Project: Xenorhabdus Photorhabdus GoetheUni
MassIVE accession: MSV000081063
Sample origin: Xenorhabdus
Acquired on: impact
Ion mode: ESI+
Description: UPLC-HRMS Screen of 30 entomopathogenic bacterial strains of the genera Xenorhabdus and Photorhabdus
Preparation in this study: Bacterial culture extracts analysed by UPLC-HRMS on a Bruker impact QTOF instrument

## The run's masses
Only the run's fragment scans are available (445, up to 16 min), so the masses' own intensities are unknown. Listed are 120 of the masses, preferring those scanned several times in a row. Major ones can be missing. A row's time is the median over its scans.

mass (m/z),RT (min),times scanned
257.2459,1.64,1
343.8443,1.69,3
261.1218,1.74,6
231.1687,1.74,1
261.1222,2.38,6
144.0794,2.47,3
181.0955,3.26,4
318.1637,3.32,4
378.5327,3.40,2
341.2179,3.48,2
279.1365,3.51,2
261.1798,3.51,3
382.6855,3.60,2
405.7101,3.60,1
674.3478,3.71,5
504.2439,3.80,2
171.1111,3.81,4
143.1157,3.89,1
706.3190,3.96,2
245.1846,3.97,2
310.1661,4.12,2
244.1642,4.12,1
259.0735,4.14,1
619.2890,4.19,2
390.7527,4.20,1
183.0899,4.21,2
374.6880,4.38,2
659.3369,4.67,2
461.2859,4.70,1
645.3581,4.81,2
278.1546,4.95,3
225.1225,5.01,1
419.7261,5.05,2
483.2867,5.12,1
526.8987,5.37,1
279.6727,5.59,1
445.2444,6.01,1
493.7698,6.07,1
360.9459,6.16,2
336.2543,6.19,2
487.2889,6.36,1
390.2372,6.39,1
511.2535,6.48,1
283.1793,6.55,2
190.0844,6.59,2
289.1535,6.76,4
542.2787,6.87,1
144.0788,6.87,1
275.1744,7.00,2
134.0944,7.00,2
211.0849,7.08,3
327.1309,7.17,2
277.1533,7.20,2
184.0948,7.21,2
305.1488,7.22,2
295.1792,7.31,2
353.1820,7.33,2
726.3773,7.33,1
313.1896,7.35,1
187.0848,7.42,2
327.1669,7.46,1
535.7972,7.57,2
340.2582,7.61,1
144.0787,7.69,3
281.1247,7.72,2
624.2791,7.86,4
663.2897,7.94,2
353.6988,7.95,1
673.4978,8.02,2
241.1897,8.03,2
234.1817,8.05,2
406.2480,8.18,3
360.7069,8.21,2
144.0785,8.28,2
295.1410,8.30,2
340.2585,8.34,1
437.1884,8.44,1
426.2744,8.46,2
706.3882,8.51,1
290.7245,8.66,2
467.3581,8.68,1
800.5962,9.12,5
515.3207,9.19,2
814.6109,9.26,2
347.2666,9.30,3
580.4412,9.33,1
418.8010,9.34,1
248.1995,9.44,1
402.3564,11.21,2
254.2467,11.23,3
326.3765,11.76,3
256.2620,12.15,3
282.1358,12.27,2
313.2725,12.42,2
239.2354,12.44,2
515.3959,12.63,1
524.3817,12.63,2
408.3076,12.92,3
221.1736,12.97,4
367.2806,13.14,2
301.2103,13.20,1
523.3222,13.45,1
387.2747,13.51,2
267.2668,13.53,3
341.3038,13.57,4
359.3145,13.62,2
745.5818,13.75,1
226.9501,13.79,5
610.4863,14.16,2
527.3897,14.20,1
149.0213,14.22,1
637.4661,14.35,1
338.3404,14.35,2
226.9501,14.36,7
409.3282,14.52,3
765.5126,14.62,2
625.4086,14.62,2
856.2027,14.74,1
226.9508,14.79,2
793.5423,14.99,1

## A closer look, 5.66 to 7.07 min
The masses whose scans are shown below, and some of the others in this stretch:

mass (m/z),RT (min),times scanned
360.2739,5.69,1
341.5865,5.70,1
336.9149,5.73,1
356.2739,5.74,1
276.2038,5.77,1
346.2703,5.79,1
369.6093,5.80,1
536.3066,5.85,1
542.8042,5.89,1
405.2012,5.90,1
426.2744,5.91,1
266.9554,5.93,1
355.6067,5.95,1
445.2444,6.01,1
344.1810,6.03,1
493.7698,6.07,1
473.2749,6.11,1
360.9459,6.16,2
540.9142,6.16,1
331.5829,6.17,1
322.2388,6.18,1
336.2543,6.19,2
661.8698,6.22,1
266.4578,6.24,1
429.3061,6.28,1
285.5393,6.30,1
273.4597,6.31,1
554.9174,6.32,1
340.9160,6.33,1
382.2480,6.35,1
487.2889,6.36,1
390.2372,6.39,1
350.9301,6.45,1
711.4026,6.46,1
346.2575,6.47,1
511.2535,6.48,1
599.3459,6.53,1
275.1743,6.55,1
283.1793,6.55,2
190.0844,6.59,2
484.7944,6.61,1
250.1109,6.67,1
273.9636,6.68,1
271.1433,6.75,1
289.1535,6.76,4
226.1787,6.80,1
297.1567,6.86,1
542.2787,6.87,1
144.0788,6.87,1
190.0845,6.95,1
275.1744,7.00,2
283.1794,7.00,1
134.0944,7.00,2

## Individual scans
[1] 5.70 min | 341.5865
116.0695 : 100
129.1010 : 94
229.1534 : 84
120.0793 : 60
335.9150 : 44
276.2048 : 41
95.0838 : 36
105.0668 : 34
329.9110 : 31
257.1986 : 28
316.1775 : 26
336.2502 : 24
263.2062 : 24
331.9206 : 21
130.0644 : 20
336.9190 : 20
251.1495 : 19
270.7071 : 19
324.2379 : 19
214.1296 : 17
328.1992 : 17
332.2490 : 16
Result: Low-mass fragments fit 130.0644 C9H8N+, 116.0695 C5H10NO2+. Formula: undetermined. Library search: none.

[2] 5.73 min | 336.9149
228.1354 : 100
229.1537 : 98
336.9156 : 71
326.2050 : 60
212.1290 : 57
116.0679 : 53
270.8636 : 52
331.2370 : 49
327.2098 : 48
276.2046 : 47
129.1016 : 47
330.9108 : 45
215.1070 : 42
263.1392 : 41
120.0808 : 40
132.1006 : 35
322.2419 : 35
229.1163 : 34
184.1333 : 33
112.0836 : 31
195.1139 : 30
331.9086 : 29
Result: Low-mass fragments fit 116.0679 C5H10NO2+. Formula: undetermined. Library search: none.

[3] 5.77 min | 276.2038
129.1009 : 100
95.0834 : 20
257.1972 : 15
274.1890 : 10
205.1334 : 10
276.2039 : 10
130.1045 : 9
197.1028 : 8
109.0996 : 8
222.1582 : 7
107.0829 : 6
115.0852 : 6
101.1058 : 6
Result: Low-mass fragments fit 115.0852 C5H11N2O+, 101.1058 C5H13N2+. Ranked ion formulas (unconfirmed): C16H26N3O+ 0.21. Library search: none.

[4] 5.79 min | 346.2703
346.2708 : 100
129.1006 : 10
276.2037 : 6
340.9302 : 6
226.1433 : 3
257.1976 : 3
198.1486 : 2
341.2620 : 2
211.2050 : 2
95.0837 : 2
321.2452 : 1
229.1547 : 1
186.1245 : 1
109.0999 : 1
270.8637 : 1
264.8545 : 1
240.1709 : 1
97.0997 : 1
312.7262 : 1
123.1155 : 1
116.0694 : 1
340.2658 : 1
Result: Low-mass fragments fit 116.0694 C5H10NO2+, 97.0997 C7H13+. Formula: undetermined. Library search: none.

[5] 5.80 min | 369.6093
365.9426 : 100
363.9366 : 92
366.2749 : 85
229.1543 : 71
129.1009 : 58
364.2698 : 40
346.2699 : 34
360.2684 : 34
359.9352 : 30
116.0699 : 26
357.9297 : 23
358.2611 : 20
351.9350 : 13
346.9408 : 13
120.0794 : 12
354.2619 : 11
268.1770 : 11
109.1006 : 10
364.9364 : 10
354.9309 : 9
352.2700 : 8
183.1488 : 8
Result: Low-mass fragments fit 116.0699 C5H10NO2+, 109.1006 C8H13+. Formula: undetermined. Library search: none.

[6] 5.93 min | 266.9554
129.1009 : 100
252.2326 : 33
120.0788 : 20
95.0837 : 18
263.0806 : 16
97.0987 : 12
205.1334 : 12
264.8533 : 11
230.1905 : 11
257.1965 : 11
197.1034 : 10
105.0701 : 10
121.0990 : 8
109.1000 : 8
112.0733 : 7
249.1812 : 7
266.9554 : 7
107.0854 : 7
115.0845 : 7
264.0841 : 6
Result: Formula: undetermined. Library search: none.

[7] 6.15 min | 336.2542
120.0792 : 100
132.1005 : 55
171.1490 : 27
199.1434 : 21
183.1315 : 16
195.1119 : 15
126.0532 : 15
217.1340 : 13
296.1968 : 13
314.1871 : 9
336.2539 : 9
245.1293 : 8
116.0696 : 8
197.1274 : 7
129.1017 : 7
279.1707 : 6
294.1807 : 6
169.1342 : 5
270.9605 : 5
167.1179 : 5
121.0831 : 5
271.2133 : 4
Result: Low-mass fragments fit 116.0696 C5H10NO2+. Ranked ion formulas (unconfirmed): C20H34NO3+ 0.16. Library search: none.

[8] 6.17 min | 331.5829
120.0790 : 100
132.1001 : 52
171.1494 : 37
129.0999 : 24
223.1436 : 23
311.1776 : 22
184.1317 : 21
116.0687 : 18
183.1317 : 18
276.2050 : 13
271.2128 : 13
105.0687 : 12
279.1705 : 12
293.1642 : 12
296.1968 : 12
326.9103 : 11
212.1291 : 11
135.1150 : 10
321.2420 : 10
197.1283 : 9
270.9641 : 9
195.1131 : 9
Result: Low-mass fragments fit 116.0687 C5H10NO2+. Formula: undetermined. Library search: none.

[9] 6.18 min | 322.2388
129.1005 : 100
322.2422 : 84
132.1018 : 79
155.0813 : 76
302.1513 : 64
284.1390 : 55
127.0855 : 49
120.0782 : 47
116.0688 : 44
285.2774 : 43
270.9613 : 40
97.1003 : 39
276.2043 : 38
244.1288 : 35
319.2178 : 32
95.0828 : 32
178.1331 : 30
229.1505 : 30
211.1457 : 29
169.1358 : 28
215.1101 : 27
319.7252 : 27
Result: Low-mass fragments fit 116.0688 C5H10NO2+, 97.1003 C7H13+. Formula: undetermined. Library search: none.

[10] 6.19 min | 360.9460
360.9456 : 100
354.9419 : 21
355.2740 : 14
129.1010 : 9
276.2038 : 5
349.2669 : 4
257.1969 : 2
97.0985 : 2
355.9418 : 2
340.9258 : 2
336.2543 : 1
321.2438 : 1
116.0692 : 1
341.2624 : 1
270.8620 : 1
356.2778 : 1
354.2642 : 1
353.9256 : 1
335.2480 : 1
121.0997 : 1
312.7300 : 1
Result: Low-mass fragments fit 116.0692 C5H10NO2+, 97.0985 C7H13+. Formula: undetermined. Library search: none.

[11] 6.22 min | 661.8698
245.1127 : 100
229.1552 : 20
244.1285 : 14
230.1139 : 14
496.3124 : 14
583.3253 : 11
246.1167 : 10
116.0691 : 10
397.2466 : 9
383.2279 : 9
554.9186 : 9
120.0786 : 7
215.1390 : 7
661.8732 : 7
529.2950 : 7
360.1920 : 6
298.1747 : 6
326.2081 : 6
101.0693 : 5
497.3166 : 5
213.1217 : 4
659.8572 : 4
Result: Low-mass fragments fit 116.0691 C5H10NO2+, 101.0693 C4H9N2O+. Formula: undetermined. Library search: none.

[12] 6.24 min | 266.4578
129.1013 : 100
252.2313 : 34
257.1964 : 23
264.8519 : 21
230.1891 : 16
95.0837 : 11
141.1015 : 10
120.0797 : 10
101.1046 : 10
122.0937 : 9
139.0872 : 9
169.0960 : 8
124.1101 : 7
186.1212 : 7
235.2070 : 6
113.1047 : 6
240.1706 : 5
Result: Formula: undetermined. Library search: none.

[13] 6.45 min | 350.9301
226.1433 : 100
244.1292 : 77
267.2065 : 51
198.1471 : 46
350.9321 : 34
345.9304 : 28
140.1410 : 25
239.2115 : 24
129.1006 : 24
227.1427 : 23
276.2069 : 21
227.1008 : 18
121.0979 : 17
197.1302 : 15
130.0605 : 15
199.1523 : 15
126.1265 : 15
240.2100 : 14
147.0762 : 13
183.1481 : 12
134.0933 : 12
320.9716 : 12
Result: Low-mass fragments fit 140.1410 C9H18N+, 126.1265 C8H16N+. Formula: undetermined. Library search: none.

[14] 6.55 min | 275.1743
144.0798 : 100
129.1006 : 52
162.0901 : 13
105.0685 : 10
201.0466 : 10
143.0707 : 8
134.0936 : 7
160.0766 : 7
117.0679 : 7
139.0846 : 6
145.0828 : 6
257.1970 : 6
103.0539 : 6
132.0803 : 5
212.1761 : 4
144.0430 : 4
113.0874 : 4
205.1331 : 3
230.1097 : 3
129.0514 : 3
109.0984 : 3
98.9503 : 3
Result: Likely formula C16H22N2O2 ([M+H]+, ion C16H23N2O2+). Estimated probability 0.74. Class: Indoles and derivatives. This scan alone may not settle the call.
Peak assignments: 162.0901 C10H12NO+; 144.0798 C10H10N+; 139.0846 C7H11N2O+; 134.0936 C9H12N+; 132.0803 C9H10N+; 129.1006 C6H13N2O+; 117.0679 C9H9+; 105.0685 C8H9+; 103.0539 C8H7+
Possible structures for C16H22N2O2 [M+H]+ (probability): 6-hydroxy-N-[2-(1H-indol-3-yl)ethyl]hexanamide, O=C(CCCCCO)NCCc1c[nH]c2ccccc12 0.11; 2-Hydroxy-N-[2-(1H-indol-3-yl)ethyl]-3-methylpentanamide, CCC(C)C(O)C(=O)NCCc1c[nH]c2ccccc12 0.03; N-[2-(1H-indol-3-yl)ethyl]-4-methoxypentanamide, COC(C)CCC(=O)NCCc1c[nH]c2ccccc12 0.03; none of these 0.83

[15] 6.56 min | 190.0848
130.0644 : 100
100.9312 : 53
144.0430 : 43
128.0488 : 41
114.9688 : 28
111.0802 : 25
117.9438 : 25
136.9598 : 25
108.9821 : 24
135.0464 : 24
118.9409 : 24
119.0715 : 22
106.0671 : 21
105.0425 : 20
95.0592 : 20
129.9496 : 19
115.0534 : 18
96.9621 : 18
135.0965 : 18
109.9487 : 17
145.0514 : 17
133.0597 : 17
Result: Likely formula C11H11NO2 ([M+H]+, ion C11H12NO2+). Much of the strong signal is not assigned to this ion.

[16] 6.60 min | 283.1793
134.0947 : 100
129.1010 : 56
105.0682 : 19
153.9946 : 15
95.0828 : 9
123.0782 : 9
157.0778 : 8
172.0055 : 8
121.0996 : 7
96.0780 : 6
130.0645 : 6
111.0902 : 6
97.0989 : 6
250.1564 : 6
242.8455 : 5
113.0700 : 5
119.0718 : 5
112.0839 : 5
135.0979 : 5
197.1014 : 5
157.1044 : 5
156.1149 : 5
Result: Likely formula C18H22N2O ([M+H]+, ion C18H23N2O+). Estimated probability 0.87.
Peak assignments: 134.0947 C9H12N+; 130.0645 C9H8N+; 129.1010 C6H13N2O+; 123.0782 C8H11O+; 121.0996 C9H13+; 113.0700 C5H9N2O+; 111.0902 C6H11N2+; 105.0682 C8H9+; 97.0989 C7H13+; 96.0780 C6H10N+; 95.0828 C7H11+

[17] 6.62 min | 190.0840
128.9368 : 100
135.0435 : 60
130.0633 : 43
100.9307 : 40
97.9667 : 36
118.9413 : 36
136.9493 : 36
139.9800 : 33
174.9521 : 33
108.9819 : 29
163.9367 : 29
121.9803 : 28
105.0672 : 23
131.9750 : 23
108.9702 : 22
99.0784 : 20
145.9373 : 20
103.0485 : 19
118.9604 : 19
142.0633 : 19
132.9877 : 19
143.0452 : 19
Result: Tentative composition C11H12NO2+. This scan alone may not settle the call. Much of the strong signal is not assigned to this ion.

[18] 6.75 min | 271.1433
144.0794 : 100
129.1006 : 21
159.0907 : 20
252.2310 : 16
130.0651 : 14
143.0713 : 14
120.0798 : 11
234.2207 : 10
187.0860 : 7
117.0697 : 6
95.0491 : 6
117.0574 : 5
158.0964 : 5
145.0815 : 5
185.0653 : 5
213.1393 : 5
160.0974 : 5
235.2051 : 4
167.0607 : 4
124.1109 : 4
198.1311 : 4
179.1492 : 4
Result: Tentative composition C16H19N2O2+. This ion alone may not settle the call. Estimated probability 0.90.
Peak assignments: 187.0860 C11H11N2O+; 159.0907 C10H11N2+; 158.0964 C11H12N+; 144.0794 C10H10N+; 130.0651 C9H8N+; 129.1006 C6H13N2O+; 124.1109 C8H14N+; 120.0798 C8H10N+; 117.0697 C9H9+; 95.0491 C6H7O+

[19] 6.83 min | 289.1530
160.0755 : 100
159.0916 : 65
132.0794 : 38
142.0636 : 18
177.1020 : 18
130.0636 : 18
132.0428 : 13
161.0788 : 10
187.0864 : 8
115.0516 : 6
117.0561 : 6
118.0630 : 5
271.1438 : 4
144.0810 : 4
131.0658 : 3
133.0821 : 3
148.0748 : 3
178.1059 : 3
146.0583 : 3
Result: Likely formula C16H20N2O3 ([M+H]+, ion C16H21N2O3+). Estimated probability 0.96. Class: Indoles and derivatives.
Peak assignments: 271.1438 C16H19N2O2+; 187.0864 C11H11N2O+; 177.1020 C10H13N2O+; 160.0755 C10H10NO+; 159.0916 C10H11N2+; 142.0636 C10H8N+; 132.0794 C9H10N+; 132.0428 C8H6NO+; 130.0636 C9H8N+; 118.0630 C8H8N+; 115.0516 C9H7+
Possible structures for C16H20N2O3 [M+H]+ (probability): N-[2-(5-hydroxy-1H-indol-3-yl)ethyl]-5-oxohexanamide, CC(=O)CCCC(=O)NCCc1c[nH]c2ccc(O)cc12 0.10; CCC(C)C(=O)C(=O)NCCc1c[nH]c2ccc(O)cc12 (in silico) 0.04; none of these 0.86

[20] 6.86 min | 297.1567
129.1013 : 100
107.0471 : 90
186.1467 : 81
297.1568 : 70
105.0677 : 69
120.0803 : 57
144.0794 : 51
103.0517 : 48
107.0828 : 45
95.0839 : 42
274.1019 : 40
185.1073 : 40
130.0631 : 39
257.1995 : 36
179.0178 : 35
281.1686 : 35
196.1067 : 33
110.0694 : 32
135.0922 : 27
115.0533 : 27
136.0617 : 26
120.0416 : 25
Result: Formula: undetermined. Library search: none.

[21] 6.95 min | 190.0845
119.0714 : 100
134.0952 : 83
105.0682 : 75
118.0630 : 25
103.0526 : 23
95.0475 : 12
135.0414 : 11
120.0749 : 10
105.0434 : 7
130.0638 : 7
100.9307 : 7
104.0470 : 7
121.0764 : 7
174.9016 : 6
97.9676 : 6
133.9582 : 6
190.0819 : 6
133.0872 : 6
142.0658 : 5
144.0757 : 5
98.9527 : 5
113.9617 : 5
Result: Tentative composition C11H12NO2+. Estimated probability 0.83.
Peak assignments: 135.0414 C8H7O2+; 134.0952 C9H12N+; 130.0638 C9H8N+; 118.0630 C8H8N+; 105.0682 C8H9+; 104.0470 C7H6N+; 103.0526 C8H7+; 95.0475 C6H7O+

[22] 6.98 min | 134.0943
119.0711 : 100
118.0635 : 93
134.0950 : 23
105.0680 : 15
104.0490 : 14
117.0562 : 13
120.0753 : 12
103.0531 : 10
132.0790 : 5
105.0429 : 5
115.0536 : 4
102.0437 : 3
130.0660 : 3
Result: Ion formula C9H12N+; adduct and structure open. Estimated probability 1.00.
Peak assignments: 134.0950 precursor; 118.0635 C8H8N+; 105.0680 C8H9+; 104.0490 C7H6N+; 103.0531 C8H7+

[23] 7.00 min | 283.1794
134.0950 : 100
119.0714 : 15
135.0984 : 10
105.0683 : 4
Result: Likely formula C18H22N2O ([M+H]+, ion C18H23N2O+). Estimated probability 0.90.
Peak assignments: 134.0950 C9H12N+; 105.0683 C8H9+
Possible structures for C18H22N2O [M+H]+ (probability): 2-(2,3-dimethylanilino)-N-(2-phenylethyl)acetamide, Cc1cccc(NCC(=O)NCCc2ccccc2)c1C 0.13; 2-(2,3-dimethylanilino)-N-(2,3-dimethylphenyl)acetamide, Cc1cccc(NCC(=O)Nc2cccc(C)c2C)c1C 0.07; 2-(2,5-dimethylanilino)-N-(2-phenylethyl)acetamide, Cc1ccc(C)c(NCC(=O)NCCc2ccccc2)c1 0.05; 2-(2,4-dimethylanilino)-N-(2-phenylethyl)acetamide, Cc1ccc(NCC(=O)NCCc2ccccc2)c(C)c1 0.04; 2-(2,6-dimethylanilino)-N-(2,6-dimethylphenyl)acetamide, Cc1cccc(C)c1NCC(=O)Nc1c(C)cccc1C 0.04; none of these 0.67

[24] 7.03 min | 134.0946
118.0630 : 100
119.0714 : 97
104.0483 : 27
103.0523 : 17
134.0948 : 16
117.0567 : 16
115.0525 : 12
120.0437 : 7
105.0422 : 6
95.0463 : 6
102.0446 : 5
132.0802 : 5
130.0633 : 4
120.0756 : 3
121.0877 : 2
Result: Ion formula C9H12N+; adduct and structure open. Estimated probability 1.00.
Peak assignments: 134.0948 precursor; 118.0630 C8H8N+; 104.0483 C7H6N+; 103.0523 C8H7+

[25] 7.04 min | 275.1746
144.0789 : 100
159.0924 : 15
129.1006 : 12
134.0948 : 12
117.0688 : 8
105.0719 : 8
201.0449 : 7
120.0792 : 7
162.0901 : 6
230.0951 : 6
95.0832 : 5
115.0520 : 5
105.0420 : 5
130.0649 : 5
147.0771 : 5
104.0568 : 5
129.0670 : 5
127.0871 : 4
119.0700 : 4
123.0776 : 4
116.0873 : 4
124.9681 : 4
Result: Likely formula C16H22N2O2 ([M+H]+, ion C16H23N2O2+). This scan alone may not settle the call. Estimated probability 0.77.
Peak assignments: 162.0901 C10H12NO+; 144.0789 C10H10N+; 134.0948 C9H12N+; 130.0649 C9H8N+; 129.1006 C6H13N2O+; 129.0670 C10H9+; 127.0871 C6H11N2O+; 123.0776 C8H11O+; 120.0792 C8H10N+; 117.0688 C9H9+; 115.0520 C9H7+; 105.0420 C6H5N2+; 95.0832 C7H11+

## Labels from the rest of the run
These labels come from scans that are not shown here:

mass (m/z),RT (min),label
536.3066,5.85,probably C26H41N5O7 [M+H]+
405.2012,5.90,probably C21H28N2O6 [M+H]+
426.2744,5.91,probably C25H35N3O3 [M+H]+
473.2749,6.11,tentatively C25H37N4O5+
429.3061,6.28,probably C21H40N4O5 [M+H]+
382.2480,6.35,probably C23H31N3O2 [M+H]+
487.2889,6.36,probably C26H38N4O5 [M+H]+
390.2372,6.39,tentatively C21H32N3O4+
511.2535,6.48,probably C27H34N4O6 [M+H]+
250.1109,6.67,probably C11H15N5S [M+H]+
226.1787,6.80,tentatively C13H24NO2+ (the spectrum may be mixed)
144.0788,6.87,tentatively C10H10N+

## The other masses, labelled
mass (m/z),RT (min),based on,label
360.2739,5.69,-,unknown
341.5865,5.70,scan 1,unknown
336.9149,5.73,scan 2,unknown
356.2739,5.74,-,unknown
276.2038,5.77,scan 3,unknown
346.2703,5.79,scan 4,unknown
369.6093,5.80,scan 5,unknown
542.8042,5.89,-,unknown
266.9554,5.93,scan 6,unknown
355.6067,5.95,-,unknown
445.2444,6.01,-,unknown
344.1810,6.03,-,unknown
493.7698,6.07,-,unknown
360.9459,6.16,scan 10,unknown
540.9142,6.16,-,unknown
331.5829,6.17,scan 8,unknown
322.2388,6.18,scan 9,unknown
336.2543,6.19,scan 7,unknown
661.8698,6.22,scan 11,unknown
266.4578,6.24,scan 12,unknown
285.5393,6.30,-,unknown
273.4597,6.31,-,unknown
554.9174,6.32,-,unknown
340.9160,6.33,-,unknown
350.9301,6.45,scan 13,unknown
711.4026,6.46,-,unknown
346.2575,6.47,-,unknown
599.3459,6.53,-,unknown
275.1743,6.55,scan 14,probably C16H22N2O2 [M+H]+
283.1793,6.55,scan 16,probably C18H22N2O [M+H]+
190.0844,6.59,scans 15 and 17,probably C11H11NO2 [M+H]+ (the spectrum may be mixed)
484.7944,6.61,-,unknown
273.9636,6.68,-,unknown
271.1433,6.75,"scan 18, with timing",probably [M+H-H2O]+ of the molecule that gives 289.1535 (C16H20N2O3)
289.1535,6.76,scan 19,probably C16H20N2O3 [M+H]+
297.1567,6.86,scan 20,unknown
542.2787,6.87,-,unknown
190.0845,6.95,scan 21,tentatively C11H12NO2+
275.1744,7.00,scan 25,probably C16H22N2O2 [M+H]+
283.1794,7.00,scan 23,probably C18H22N2O [M+H]+
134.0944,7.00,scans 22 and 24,C9H12N+

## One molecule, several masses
- At 6.76 min, 2 masses probably come from one molecule, C16H20N2O3: 289.1535 [M+H]+ and 271.1433 [M+H-H2O]+.